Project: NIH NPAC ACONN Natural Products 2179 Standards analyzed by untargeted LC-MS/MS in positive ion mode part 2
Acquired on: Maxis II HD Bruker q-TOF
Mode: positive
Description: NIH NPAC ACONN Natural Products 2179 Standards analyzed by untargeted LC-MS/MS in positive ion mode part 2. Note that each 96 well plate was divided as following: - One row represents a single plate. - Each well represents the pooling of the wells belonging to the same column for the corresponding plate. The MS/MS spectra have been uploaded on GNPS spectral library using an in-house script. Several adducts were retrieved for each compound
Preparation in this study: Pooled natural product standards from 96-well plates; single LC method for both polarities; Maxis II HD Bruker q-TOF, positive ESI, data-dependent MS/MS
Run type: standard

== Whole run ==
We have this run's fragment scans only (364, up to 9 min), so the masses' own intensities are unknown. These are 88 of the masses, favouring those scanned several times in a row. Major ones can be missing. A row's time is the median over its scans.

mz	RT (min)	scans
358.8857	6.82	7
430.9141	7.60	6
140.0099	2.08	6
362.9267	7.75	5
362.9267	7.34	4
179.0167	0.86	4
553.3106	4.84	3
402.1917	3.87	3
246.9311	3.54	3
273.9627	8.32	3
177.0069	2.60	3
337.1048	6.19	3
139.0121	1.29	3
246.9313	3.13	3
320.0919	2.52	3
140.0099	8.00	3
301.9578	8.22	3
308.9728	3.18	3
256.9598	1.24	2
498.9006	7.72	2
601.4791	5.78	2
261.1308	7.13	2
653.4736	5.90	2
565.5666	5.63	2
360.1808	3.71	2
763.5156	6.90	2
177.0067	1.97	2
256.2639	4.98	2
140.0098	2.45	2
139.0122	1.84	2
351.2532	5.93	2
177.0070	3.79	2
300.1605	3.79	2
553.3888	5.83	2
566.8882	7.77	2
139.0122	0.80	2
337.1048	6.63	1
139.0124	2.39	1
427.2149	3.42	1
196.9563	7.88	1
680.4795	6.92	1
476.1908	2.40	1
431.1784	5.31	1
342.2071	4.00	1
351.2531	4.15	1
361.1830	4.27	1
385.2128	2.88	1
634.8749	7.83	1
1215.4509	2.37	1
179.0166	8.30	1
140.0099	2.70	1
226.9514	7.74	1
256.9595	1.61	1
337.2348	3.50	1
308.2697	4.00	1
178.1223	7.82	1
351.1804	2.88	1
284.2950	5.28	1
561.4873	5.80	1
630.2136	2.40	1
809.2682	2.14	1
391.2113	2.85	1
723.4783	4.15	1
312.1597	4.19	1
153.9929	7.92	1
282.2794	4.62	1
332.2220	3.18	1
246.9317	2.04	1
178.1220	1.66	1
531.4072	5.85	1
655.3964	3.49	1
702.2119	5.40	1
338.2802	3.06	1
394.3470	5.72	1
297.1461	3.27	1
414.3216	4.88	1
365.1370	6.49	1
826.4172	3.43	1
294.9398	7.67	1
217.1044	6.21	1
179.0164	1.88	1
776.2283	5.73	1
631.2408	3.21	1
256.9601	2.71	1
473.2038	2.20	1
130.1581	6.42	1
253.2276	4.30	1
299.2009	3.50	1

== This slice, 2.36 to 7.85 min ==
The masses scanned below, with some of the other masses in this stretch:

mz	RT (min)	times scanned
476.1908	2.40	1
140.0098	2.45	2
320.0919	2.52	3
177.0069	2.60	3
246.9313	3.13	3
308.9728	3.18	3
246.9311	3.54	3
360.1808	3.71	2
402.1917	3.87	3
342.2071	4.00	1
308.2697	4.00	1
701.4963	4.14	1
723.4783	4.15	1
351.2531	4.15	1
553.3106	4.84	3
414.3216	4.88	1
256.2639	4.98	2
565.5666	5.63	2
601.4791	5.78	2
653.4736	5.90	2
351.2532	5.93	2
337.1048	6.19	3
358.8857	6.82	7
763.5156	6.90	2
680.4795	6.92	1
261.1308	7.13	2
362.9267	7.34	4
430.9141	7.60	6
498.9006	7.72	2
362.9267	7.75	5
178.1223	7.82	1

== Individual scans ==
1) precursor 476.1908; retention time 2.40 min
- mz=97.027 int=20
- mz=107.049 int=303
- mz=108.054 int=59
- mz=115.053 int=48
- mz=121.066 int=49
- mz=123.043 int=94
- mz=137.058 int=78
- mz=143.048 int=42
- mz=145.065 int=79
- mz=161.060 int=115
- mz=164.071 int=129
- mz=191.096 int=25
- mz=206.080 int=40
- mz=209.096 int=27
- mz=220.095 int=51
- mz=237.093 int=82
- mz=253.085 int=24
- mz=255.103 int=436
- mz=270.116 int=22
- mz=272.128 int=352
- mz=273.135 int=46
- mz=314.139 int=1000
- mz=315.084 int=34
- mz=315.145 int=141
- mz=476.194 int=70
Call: C24H30NO9+; most likely C24H29NO9 as [M+H]+. No structure assigned. Estimated probability 0.98. Likely class: Isoquinolines and derivatives.

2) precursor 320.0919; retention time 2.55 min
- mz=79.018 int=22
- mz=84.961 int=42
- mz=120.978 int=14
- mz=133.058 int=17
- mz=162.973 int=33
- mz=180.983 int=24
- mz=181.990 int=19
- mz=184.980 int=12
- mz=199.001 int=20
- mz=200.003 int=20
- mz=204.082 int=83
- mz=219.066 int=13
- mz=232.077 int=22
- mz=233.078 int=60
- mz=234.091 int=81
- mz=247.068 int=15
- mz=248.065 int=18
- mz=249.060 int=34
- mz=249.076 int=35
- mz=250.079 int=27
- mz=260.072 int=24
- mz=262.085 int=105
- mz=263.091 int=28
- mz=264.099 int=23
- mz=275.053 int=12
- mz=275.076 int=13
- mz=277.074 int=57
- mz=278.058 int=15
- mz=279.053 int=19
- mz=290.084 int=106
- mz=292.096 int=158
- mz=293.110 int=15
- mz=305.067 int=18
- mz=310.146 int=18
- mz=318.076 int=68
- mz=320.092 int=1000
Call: C19H14NO4+; most likely C19H14NO4 as [M]+. No structure assigned. Estimated probability 0.94.
Ranked candidates for C19H14NO4 [M]+:
Coptisine, c1c2c(cc3c1OCO3)-c1cc3ccc4c(c3c[n+]1CC2)OCO4 (0.21)
C1=C2c3ccc4c(c3C=[N+]2CCc2cc3c(cc21)OCO3)OCO4 (0.10)
Pseudocoptisine, c1c2c(cc3c1OCO3)-c1cc3cc4c(cc3c[n+]1CC2)OCO4 (0.06)
c1c2c(cc3c1OCO3)-[n+]1cc3c4c(ccc3cc1CC2)OCO4 (0.03)
not listed (0.60)

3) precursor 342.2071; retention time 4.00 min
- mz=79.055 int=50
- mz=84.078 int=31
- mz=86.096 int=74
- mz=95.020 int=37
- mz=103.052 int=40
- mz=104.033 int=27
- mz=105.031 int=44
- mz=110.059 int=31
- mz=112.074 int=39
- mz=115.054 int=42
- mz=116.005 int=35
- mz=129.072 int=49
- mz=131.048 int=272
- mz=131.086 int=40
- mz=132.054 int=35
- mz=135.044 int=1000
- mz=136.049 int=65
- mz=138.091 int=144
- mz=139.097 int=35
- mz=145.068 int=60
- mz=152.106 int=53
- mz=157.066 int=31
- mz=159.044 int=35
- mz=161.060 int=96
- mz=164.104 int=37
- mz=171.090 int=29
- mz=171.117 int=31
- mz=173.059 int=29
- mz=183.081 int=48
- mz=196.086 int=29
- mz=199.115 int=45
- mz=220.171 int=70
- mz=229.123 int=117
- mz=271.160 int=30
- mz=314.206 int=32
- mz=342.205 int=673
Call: Composition C21H28NO3+; not identified further. Estimated probability 0.95. Likely class: Benzodioxoles.

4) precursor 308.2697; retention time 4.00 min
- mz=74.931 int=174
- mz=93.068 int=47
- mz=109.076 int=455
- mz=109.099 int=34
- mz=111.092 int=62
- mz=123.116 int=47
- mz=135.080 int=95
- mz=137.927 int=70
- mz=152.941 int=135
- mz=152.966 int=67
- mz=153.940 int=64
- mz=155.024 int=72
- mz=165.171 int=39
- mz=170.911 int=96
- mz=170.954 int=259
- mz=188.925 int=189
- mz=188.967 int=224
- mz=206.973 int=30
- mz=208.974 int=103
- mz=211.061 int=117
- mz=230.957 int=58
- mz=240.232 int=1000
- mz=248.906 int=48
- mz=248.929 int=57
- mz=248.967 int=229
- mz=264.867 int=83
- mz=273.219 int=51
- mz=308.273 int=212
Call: C18H34N3O+; most likely C18H33N3O as [M+H]+. No structure assigned. Estimated probability 0.94. Likely class: Fatty Acyls.
Ranked candidates for C18H33N3O [M+H]+:
N-(3-imidazol-1-ylpropyl)dodecanamide, CCCCCCCCCCCC(=O)NCCCn1ccnc1 (0.14)
CCCCCCCCCCCC(=O)NCCCn1cccn1 (in silico) (0.12)
not listed (0.74)

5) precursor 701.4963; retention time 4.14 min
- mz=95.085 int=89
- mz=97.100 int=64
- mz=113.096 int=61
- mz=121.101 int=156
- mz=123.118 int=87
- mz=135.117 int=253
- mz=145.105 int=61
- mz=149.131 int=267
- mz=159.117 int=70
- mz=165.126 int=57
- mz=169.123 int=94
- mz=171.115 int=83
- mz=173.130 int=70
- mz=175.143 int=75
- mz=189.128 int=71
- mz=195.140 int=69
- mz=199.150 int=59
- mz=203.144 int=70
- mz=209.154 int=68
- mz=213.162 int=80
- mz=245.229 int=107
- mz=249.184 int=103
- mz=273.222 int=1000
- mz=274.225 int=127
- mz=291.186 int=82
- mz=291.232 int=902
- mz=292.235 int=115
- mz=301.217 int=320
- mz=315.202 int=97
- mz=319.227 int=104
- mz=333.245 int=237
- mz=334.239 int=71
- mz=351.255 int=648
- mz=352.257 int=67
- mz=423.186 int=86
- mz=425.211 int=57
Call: Composition C42H69O8+; not identified further. Estimated probability 0.99.

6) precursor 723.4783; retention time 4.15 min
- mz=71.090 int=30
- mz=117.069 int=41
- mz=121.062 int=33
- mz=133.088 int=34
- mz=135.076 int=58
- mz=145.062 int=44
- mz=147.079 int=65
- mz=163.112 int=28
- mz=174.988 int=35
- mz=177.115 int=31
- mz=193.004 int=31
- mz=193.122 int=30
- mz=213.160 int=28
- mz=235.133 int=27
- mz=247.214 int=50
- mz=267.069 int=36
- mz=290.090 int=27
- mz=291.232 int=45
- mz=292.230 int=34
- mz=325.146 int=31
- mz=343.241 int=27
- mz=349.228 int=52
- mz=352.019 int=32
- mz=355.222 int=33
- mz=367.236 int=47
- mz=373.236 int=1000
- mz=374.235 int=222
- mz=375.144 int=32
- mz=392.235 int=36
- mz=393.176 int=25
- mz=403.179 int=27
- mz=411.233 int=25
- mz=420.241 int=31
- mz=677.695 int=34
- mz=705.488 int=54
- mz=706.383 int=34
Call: Composition C42H68NaO8+; not identified further. Another ion of the same compound would help confirm this. Estimated probability 0.97.

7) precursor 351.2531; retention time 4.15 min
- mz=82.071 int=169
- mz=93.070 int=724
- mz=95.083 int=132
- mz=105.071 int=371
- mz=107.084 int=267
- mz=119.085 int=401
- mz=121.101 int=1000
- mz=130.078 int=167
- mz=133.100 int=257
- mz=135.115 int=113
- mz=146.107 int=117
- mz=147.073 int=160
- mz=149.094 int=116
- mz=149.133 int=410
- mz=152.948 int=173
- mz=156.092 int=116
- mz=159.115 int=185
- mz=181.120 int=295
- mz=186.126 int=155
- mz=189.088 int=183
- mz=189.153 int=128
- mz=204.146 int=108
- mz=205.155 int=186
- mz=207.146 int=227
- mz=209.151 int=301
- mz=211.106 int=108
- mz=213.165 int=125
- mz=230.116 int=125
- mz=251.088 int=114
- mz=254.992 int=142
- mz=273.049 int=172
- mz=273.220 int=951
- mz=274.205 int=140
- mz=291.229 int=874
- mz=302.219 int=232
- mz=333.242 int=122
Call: Composition C21H35O4+; not identified further. Estimated probability 0.98.
Ranked candidates for C21H34O4 [M+H]+:
C=C1CCC2C(C)(C(=O)OC)CCCC2(C)C1CCC(C)CC(=O)O (0.14)
COC(=O)C1(C)CCCC2(C)C(CCC3CCOC3=O)C(C)CCC12 (0.04)
not listed (0.82)

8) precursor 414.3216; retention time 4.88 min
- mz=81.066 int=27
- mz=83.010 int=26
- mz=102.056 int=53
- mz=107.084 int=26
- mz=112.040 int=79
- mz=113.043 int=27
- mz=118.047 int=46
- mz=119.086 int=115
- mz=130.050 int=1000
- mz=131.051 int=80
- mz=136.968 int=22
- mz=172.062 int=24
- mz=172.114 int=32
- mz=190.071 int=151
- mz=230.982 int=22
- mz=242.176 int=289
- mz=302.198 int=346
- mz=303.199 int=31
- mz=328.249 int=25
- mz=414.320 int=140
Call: C23H44NO5+; most likely C23H43NO5 as [M+H]+. No structure assigned. Estimated probability 0.92.

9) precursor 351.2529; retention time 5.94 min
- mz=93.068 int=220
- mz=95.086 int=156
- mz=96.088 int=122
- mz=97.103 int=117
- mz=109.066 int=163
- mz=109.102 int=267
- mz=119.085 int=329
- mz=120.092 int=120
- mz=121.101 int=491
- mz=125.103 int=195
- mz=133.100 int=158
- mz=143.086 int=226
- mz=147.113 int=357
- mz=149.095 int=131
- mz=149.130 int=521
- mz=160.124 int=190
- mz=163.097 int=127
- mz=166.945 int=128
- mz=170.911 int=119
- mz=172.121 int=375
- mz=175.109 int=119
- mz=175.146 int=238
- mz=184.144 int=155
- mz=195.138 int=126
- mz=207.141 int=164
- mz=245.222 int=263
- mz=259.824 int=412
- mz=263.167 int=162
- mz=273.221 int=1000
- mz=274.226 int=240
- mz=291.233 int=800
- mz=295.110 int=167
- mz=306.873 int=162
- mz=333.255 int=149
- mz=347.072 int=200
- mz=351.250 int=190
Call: Composition C21H35O4+; not identified further. Estimated probability 0.98.
Ranked candidates for C21H34O4 [M+H]+:
C=C1CCC2C(C)(C(=O)OC)CCCC2(C)C1CCC(C)CC(=O)O (0.43)
COC(=O)C1(C)CCCC2(C)C(CCC3CCOC3=O)C(C)CCC12 (0.05)
not listed (0.52)

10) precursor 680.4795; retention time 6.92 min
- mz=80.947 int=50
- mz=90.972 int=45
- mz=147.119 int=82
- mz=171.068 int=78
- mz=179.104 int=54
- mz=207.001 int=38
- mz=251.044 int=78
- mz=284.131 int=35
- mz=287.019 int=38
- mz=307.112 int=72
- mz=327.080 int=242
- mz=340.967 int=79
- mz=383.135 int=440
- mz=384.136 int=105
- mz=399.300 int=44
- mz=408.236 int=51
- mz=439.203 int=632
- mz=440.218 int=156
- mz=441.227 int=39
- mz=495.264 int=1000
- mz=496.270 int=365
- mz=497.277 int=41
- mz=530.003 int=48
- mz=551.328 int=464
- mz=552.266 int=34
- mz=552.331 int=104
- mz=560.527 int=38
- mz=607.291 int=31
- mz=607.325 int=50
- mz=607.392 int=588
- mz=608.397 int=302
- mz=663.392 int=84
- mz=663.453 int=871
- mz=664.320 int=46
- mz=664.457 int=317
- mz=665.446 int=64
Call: Composition C42H67NO4P+; not identified further. Estimated probability 0.94. Likely class: Organic phosphoric acids and derivatives.

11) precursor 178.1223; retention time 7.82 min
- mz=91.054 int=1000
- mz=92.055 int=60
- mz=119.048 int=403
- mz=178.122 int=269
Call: Composition C11H16NO+; not identified further. Estimated probability 0.99.
Ranked candidates for C11H16NO [M]+:
(2-formylphenyl)methyl-trimethylazanium, C[N+](C)(C)Cc1ccccc1C=O (0.21)
(4-formylphenyl)methyl-trimethylazanium, C[N+](C)(C)Cc1ccc(C=O)cc1 (0.21)
trimethyl-(2-oxo-1-phenylethyl)azanium, C[N+](C)(C)C(C=O)c1ccccc1 (0.05)
trimethyl(phenacyl)azanium, C[N+](C)(C)CC(=O)c1ccccc1 (0.05)
not listed (0.48)

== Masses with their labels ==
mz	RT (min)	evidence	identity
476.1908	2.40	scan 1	probably C24H29NO9 [M+H]+
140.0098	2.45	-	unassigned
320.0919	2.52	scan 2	probably C19H14NO4 [M]+
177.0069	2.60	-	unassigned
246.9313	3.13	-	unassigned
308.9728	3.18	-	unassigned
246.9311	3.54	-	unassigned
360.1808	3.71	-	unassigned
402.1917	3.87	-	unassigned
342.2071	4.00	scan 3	C21H28NO3+
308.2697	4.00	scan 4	probably C18H33N3O [M+H]+
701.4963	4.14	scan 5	C42H69O8+
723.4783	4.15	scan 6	probably C42H68NaO8+
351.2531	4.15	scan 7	C21H35O4+
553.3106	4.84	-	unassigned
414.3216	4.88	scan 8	probably C23H43NO5 [M+H]+
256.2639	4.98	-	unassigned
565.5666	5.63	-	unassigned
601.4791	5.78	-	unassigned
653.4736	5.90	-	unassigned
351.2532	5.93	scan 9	C21H35O4+
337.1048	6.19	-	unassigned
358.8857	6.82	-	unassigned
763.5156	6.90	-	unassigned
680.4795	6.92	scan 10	C42H67NO4P+
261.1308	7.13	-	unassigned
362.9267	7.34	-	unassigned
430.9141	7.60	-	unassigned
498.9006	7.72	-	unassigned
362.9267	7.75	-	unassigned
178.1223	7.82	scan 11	C11H16NO+